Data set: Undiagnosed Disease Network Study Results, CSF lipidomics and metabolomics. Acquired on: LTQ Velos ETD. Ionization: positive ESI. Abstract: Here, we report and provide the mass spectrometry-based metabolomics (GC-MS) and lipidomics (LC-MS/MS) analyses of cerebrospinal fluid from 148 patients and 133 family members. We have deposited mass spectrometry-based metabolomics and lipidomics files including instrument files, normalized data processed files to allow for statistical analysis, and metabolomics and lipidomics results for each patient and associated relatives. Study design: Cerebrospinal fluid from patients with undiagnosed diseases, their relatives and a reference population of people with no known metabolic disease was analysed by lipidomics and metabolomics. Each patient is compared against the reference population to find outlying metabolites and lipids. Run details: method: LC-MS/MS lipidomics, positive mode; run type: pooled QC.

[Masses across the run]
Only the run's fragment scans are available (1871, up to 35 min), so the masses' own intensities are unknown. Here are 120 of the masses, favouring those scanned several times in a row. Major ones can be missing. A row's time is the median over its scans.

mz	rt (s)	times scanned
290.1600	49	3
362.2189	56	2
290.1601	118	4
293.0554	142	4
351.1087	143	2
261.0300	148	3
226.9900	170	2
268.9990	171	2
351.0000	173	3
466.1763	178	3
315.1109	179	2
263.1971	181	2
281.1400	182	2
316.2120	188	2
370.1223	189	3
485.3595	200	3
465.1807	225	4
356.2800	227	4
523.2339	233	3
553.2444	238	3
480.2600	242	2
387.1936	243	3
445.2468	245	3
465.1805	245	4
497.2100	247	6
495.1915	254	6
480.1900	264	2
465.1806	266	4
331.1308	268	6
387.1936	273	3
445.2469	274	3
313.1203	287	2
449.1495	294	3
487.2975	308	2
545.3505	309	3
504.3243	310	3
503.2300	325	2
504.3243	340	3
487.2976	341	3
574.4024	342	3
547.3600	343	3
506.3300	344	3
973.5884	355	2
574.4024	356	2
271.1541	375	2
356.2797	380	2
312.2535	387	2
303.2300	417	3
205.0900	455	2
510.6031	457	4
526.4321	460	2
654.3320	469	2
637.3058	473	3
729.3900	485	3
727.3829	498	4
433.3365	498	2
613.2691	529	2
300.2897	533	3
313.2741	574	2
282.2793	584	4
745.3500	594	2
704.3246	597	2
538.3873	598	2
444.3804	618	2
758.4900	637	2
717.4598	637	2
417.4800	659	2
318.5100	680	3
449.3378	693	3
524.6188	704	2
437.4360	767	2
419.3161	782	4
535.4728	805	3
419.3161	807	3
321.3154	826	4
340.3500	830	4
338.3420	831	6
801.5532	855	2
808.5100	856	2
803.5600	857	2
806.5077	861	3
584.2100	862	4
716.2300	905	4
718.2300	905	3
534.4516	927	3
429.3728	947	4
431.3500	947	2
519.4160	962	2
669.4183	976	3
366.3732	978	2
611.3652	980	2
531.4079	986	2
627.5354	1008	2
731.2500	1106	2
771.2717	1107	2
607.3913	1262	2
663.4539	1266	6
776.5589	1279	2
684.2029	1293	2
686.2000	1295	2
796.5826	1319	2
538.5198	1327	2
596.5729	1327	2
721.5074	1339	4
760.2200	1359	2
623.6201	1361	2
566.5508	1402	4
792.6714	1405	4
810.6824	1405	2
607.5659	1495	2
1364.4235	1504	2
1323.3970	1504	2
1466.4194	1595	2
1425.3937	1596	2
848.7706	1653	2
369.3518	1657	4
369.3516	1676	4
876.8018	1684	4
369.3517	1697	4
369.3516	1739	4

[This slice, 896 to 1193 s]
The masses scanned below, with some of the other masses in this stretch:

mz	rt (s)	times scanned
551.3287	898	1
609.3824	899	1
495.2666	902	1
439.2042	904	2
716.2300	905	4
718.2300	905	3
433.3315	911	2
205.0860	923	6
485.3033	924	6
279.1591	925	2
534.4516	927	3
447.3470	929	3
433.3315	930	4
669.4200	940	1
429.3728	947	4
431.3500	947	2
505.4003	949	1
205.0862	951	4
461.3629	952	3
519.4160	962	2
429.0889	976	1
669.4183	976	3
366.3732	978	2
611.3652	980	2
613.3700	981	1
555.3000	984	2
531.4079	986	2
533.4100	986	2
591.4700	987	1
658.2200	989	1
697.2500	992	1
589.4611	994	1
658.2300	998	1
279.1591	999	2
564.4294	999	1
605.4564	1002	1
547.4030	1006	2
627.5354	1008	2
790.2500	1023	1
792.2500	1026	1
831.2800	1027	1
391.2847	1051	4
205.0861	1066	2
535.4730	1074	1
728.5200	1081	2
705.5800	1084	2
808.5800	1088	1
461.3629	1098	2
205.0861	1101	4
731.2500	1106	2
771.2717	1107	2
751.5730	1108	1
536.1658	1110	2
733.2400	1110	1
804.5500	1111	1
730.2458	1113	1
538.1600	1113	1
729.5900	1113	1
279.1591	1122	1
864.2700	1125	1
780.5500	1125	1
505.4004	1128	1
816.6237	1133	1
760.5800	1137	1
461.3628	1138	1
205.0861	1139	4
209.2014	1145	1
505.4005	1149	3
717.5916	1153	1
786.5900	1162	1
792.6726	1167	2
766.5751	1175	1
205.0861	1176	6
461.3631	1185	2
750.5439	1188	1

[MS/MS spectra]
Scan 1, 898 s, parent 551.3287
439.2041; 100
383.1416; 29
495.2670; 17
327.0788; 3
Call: [M+H]+ of C34H47O4P; best candidate, uncertain: bis(2,4-ditert-butylphenyl) phenyl phosphate, CC(C)(C)c1ccc(OP(=O)(Oc2ccccc2)Oc2ccc(C(C)(C)C)cc2C(C)(C)C)c(C(C)(C)C)c1. Confidence 0.55.
Candidates for C34H47O4P [M+H]+, with the chance of each: 55% bis(2,4-ditert-butylphenyl) phenyl phosphate, CC(C)(C)c1ccc(OP(=O)(Oc2ccccc2)Oc2ccc(C(C)(C)C)cc2C(C)(C)C)c(C(C)(C)C)c1; 45% none of these
Peak assignments: 383.1416 C22H24O4P+; 439.2041 C26H32O4P+; 495.2670 C30H40O4P+ (C4H8 lost)

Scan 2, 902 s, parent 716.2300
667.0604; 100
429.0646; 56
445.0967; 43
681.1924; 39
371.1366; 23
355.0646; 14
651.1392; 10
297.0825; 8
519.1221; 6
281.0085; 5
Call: Likely siloxane background ion. A better scan would help confirm this. Confidence 0.93.

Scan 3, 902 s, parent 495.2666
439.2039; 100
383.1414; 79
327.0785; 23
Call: [M+H]+ of C30H39O4P; best candidate, uncertain: tris(4-tert-butylphenyl) phosphate, CC(C)(C)c1ccc(OP(=O)(Oc2ccc(C(C)(C)C)cc2)Oc2ccc(C(C)(C)C)cc2)cc1. Confidence 0.53.
Candidates for C30H39O4P [M+H]+, with the chance of each: 53% tris(4-tert-butylphenyl) phosphate, CC(C)(C)c1ccc(OP(=O)(Oc2ccc(C(C)(C)C)cc2)Oc2ccc(C(C)(C)C)cc2)cc1; 9% Tris(tert-butylphenyl) phosphate, CC(C)(C)c1ccccc1OP(=O)(Oc1ccccc1C(C)(C)C)Oc1ccccc1C(C)(C)C; 6% tris[4-(2-methylpropyl)phenyl] phosphate, CC(C)Cc1ccc(OP(=O)(Oc2ccc(CC(C)C)cc2)Oc2ccc(CC(C)C)cc2)cc1; 32% none of these
Peak assignments: 327.0785 C18H16O4P+; 383.1414 C22H24O4P+; 439.2039 C26H32O4P+ (C4H8 lost)

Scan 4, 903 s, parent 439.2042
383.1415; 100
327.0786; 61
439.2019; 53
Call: Ion C26H32O4P+, likely [M+H]+ of C26H31O4P; structure open. Confidence 0.77.
Peak assignments: 327.0786 C18H16O4P+; 383.1415 C22H24O4P+ (C4H8 lost); 439.2019 precursor

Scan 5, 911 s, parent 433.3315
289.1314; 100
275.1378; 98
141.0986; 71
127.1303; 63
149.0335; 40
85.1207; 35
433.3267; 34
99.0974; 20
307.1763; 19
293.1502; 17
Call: Tentative composition C27H45O4+. A better scan would help confirm this. Much of the strong signal is not assigned to this ion.

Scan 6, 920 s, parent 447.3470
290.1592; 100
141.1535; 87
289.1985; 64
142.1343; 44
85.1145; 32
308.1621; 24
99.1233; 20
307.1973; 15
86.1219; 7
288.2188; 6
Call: The ion is C28H47O4+. A better scan would help confirm this. Much of the strong signal is not assigned to this ion.

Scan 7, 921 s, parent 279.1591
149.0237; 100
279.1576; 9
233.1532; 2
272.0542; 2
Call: Ion C16H23O4+, likely [M+H]+ of C16H22O4; structure open. Confidence 0.88. Class: Benzene and substituted derivatives.
Candidates for C16H22O4 [M+H]+, with the chance of each: 25% Dibutyl phthalate, CCCCOC(=O)c1ccccc1C(=O)OCCCC; 6% Diisobutyl phthalate, CC(C)COC(=O)c1ccccc1C(=O)OCC(C)C; 5% Octyl hydrogen phthalate, CCCCCCCCOC(=O)c1ccccc1C(=O)O; 64% none of these
Peak assignments: 149.0237 C8H5O3+; 279.1576 precursor

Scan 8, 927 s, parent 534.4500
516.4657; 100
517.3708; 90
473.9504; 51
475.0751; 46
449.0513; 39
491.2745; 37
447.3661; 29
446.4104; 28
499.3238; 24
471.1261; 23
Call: Tentative composition C33H60NO4+. A better scan would help confirm this. Much of the strong signal is not assigned to this ion.

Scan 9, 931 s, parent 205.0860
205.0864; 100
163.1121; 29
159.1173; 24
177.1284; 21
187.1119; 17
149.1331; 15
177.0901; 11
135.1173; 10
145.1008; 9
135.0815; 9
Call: Tentative composition C12H13O3+. A better scan would help confirm this.

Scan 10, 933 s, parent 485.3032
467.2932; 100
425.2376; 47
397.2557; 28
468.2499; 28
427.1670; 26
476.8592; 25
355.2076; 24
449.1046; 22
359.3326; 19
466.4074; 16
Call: Losses from the precursor: H2O to 467.2932. Ranked ion formulas (unconfirmed): C25H45N2O5S+, score 0.11.

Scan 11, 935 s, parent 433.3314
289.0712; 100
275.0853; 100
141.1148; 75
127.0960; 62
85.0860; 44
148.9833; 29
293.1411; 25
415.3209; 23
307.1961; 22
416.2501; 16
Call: Tentative composition C27H45O4+. A better scan would help confirm this. Much of the strong signal is not assigned to this ion.

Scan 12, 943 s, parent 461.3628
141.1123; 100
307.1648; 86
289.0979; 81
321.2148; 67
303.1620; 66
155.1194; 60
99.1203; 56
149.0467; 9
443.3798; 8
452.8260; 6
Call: The ion is C29H49O4+. A better scan would help confirm this. Much of the strong signal is not assigned to this ion.

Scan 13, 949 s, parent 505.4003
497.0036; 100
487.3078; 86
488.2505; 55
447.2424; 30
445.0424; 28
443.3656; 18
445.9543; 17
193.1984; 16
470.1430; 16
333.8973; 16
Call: Tentative composition C30H53N2O4+. A better scan would help confirm this. Much of the strong signal is not assigned to this ion.

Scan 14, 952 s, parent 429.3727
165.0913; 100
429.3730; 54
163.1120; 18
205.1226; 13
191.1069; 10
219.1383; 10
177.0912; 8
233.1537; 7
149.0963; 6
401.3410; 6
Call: The ion is C29H49O2+. Confidence 0.99. Class: Prenol lipids.
Peak assignments: 149.0963 C10H13O+; 163.1120 C11H15O+; 165.0913 C10H13O2+; 177.0912 C11H13O2+; 191.1069 C12H15O2+; 205.1226 C13H17O2+; 219.1383 C14H19O2+; 233.1537 C15H21O2+; 401.3410 C27H45O2+ (C2H4 lost); 429.3730 precursor

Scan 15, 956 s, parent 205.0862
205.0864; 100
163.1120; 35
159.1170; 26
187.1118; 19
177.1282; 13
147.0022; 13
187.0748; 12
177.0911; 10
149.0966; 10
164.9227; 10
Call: Tentative composition C12H13O3+. A better scan would help confirm this.

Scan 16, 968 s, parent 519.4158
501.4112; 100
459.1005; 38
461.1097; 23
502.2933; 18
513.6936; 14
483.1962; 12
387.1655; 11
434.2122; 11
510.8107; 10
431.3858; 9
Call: Tentative composition C31H55N2O4+. A better scan would help confirm this.

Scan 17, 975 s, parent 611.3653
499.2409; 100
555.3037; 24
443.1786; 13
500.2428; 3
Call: Tentative composition C40H52O3P+. Confidence 0.66.
Candidates for C40H51O3P [M+H]+, with the chance of each: 10% CC(C)(C)c1ccc(OP(Oc2ccc(-c3ccccc3)cc2)Oc2ccc(C(C)(C)C)cc2C(C)(C)C)c(C(C)(C)C)c1 (in silico); 90% none of these
Peak assignments: 443.1786 C28H28O3P+; 499.2409 C32H36O3P+; 555.3037 C36H44O3P+ (C4H8 lost)

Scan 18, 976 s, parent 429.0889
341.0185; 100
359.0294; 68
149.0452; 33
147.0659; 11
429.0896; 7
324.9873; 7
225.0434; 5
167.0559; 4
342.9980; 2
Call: Likely siloxane background ion. Confidence 0.95.

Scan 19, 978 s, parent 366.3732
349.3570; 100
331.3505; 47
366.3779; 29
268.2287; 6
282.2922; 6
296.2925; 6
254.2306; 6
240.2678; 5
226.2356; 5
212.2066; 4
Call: Tentative composition C24H48NO+. A better scan would help confirm this. Much of the strong signal is not assigned to this ion.

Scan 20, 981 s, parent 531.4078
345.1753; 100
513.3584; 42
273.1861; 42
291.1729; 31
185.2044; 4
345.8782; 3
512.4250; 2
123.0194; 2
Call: Tentative composition C30H59O5S+. A better scan would help confirm this. Much of the strong signal is not assigned to this ion.

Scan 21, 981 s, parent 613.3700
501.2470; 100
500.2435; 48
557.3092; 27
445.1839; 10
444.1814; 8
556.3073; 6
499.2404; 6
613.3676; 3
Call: Losses from the precursor: C4H8 to 557.3092. Ranked ion formulas (unconfirmed): C31H53N2O10+, score 0.14.

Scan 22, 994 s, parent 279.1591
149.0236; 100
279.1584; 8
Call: Ion C16H23O4+, likely [M+H]+ of C16H22O4; structure open. Confidence 0.79.
Peak assignments: 149.0236 C8H5O3+; 279.1584 precursor

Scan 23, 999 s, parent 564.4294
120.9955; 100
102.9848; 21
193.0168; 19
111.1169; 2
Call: Ion C30H62NO6S+, likely [M+NH4]+ of C30H58O6S; structure open. Confidence 0.83.
Candidates for C30H58O6S [M+NH4]+, with the chance of each: 46% Propanoic acid, 3,3'-sulfonylbis-, didodecyl ester, CCCCCCCCCCCCOC(=O)CCS(=O)(=O)CCC(=O)OCCCCCCCCCCCC; 54% none of these
Peak assignments: 102.9848 C3H3O2S+; 120.9955 C3H5O3S+; 193.0168 C6H9O5S+

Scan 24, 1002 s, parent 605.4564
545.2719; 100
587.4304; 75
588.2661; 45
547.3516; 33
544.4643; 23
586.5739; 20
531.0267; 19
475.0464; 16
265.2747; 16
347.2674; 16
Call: Tentative composition C32H65N2O6S+. This ion alone may not settle the call.

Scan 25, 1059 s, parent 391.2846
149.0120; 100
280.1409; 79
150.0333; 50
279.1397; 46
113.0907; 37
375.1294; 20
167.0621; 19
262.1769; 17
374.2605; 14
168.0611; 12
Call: Tentative composition C24H39O4+. A better scan would help confirm this. Much of the strong signal is not assigned to this ion.

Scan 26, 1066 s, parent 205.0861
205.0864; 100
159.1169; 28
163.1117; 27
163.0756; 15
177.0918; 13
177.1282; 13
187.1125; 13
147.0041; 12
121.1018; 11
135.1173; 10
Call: Tentative composition C12H13O3+. A better scan would help confirm this.

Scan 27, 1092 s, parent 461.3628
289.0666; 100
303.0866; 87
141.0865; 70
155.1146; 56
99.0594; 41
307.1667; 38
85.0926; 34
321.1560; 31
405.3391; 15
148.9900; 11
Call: The ion is C29H49O4+. A better scan would help confirm this. Much of the strong signal is not assigned to this ion.

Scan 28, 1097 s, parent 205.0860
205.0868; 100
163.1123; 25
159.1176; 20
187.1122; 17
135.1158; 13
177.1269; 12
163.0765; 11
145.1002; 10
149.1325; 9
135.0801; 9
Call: Tentative composition C12H13O3+. A better scan would help confirm this.

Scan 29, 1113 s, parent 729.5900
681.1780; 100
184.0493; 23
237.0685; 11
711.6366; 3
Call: Tentative composition C41H82N2O6P+. A better scan would help confirm this. Much of the strong signal is not assigned to this ion.

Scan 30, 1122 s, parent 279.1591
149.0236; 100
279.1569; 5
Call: Tentatively Dibutyl phthalate, CCCCOC(=O)c1ccccc1C(=O)OCCCC or a related isomer (C16H22O4, [M+H]+). Confidence 0.52. Class: Benzene and substituted derivatives.
Peak assignments: 149.0236 C8H5O3+; 279.1569 precursor

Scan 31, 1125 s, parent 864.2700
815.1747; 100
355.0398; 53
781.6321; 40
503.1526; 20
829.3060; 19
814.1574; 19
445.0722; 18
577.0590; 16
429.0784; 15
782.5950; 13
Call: Likely siloxane background ion. A better scan would help confirm this. Confidence 0.93.

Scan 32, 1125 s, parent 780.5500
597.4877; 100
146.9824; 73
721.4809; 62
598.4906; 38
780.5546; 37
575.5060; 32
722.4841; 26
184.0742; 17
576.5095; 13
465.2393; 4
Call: Tentatively the lipid PC 34:2 (C42H80NO8P, [M+Na]+). Confidence 0.61.
Peak assignments: 146.9824 C2H5NaO4P+; 575.5060 C37H67O4+; 721.4809 C39H71NaO8P+ (C3H9N lost); 780.5546 precursor

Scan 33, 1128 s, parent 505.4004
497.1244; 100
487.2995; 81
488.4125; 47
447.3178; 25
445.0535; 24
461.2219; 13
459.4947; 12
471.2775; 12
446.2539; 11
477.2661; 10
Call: Tentative composition C30H53N2O4+. A better scan would help confirm this.

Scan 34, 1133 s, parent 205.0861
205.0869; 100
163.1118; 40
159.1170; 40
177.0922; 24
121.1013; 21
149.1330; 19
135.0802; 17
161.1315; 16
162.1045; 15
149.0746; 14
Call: Tentative composition C12H13O3+. A better scan would help confirm this.

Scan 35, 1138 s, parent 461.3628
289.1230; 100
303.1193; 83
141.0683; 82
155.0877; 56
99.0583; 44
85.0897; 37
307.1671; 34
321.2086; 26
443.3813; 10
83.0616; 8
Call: Tentative composition C29H49O4+. A better scan would help confirm this. Much of the strong signal is not assigned to this ion.

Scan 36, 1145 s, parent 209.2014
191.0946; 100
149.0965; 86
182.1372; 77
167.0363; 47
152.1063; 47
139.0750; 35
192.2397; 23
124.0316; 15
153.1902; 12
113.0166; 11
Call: The ion is C13H25N2+. A better scan would help confirm this.

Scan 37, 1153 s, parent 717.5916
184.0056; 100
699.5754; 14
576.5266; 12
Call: The ion is C40H82N2O6P+. A better scan would help confirm this.

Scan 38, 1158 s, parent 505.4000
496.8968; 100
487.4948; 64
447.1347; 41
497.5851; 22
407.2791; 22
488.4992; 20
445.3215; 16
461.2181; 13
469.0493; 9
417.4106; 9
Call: Tentative composition C30H53N2O4+. A better scan would help confirm this. Much of the strong signal is not assigned to this ion.

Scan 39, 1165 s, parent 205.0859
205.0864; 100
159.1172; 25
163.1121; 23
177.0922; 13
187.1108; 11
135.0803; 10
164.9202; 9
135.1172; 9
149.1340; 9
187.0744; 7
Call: Tentative composition C12H13O3+. A better scan would help confirm this.

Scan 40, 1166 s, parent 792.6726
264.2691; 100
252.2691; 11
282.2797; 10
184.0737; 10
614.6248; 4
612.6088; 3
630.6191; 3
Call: Ion C48H90NO7+, likely [M+H-H2O]+ of C48H91NO8; structure open. Confidence 0.99.
Peak assignments: 252.2691 C17H34N+; 264.2691 C18H34N+; 282.2797 C18H36NO+; 614.6248 C42H80NO+

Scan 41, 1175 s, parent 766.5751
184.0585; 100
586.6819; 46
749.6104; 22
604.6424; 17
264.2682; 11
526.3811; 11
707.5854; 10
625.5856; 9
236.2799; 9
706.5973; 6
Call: Tentative composition C44H81NO7P+.

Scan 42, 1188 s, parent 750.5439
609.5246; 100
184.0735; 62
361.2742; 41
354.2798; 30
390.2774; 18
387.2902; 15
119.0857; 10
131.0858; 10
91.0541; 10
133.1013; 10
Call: The ion is C43H77NO7P+. Confidence 0.99.
Peak assignments: 91.0541 C7H7+; 119.0857 C9H11+; 131.0858 C10H11+; 133.1013 C10H13+; 184.0735 C5H15NO4P+; 354.2798 C24H36NO+; 361.2742 C23H37O3+; 387.2902 C25H39O3+; 390.2774 C20H41NO4P+; 609.5246 C41H69O3+

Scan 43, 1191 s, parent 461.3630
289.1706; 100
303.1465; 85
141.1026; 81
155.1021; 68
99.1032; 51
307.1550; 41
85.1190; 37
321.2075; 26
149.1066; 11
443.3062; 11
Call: The ion is C29H49O4+. A better scan would help confirm this. Much of the strong signal is not assigned to this ion.

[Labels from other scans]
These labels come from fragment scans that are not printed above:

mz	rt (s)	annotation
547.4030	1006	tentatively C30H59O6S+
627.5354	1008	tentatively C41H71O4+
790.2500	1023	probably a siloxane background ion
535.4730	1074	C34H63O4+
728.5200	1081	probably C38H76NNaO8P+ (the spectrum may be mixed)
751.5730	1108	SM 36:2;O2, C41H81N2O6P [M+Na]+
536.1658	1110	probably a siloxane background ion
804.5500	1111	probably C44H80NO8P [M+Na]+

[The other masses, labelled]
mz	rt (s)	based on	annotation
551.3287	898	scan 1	tentatively bis(2,4-ditert-butylphenyl) phenyl phosphate, C34H47O4P [M+H]+, usually a lab contaminant
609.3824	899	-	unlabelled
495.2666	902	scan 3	tentatively tris(4-tert-butylphenyl) phosphate, C30H39O4P [M+H]+, usually a lab contaminant
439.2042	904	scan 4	probably C26H31O4P [M+H]+
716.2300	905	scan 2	probably a siloxane background ion
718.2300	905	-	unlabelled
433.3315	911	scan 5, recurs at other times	tentatively C27H45O4+ (the spectrum may be mixed) (perhaps background, or a peak's tail)
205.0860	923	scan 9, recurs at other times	tentatively C12H13O3+ (perhaps background, or a peak's tail)
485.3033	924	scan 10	unlabelled
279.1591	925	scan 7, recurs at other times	probably C16H22O4 [M+H]+ (perhaps background, or a peak's tail)
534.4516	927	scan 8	tentatively C33H60NO4+ (the spectrum may be mixed)
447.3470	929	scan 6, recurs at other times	probably C28H47O4+ (the spectrum may be mixed) (perhaps background, or a peak's tail)
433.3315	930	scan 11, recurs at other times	tentatively C27H45O4+ (the spectrum may be mixed) (perhaps background, or a peak's tail)
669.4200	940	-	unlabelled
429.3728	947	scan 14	C29H49O2+
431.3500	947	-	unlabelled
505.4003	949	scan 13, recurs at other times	tentatively C30H53N2O4+ (the spectrum may be mixed) (perhaps background, or a peak's tail)
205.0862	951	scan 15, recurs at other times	tentatively C12H13O3+ (perhaps background, or a peak's tail)
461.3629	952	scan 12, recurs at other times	probably C29H49O4+ (the spectrum may be mixed) (perhaps background, or a peak's tail)
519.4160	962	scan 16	tentatively C31H55N2O4+
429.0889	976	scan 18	probably a siloxane background ion
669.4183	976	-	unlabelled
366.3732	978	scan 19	tentatively C24H48NO+ (the spectrum may be mixed)
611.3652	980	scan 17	tentatively C40H52O3P+
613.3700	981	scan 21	unlabelled
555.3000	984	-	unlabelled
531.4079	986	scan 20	tentatively C30H59O5S+ (the spectrum may be mixed)
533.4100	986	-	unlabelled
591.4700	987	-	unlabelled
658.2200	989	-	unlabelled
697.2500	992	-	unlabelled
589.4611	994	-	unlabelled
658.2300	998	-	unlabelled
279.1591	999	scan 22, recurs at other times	probably C16H22O4 [M+H]+ (perhaps background, or a peak's tail)
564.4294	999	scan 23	probably C30H58O6S [M+NH4]+
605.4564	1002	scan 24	tentatively C32H65N2O6S+
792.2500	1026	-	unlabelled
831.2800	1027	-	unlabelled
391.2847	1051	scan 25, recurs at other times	tentatively C24H39O4+ (the spectrum may be mixed) (perhaps background, or a peak's tail)
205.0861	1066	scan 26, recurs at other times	tentatively C12H13O3+ (perhaps background, or a peak's tail)
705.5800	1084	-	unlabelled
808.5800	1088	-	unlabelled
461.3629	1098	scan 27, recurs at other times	probably C29H49O4+ (the spectrum may be mixed) (perhaps background, or a peak's tail)
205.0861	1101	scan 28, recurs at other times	tentatively C12H13O3+ (perhaps background, or a peak's tail)
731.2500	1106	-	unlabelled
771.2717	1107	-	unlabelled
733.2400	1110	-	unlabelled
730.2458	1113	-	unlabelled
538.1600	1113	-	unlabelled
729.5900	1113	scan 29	tentatively C41H82N2O6P+ (the spectrum may be mixed)
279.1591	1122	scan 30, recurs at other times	tentatively Dibutyl phthalate or an isomer, C16H22O4 [M+H]+, usually a lab contaminant (perhaps background, or a peak's tail)
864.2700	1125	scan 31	probably a siloxane background ion
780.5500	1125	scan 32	tentatively PC 34:2, C42H80NO8P [M+Na]+
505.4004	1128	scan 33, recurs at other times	tentatively C30H53N2O4+ (perhaps background, or a peak's tail)
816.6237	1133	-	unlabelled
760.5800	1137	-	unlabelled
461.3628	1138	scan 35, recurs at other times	tentatively C29H49O4+ (the spectrum may be mixed) (perhaps background, or a peak's tail)
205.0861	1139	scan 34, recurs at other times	tentatively C12H13O3+ (perhaps background, or a peak's tail)
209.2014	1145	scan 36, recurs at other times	probably C13H25N2+ (perhaps background, or a peak's tail)
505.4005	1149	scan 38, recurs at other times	tentatively C30H53N2O4+ (the spectrum may be mixed) (perhaps background, or a peak's tail)
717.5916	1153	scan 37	probably C40H82N2O6P+
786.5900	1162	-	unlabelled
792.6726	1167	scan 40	probably C48H91NO8 [M+H-H2O]+
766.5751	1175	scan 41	tentatively C44H81NO7P+
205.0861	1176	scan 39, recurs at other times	tentatively C12H13O3+ (perhaps background, or a peak's tail)
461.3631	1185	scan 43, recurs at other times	probably C29H49O4+ (the spectrum may be mixed) (perhaps background, or a peak's tail)
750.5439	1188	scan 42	C43H77NO7P+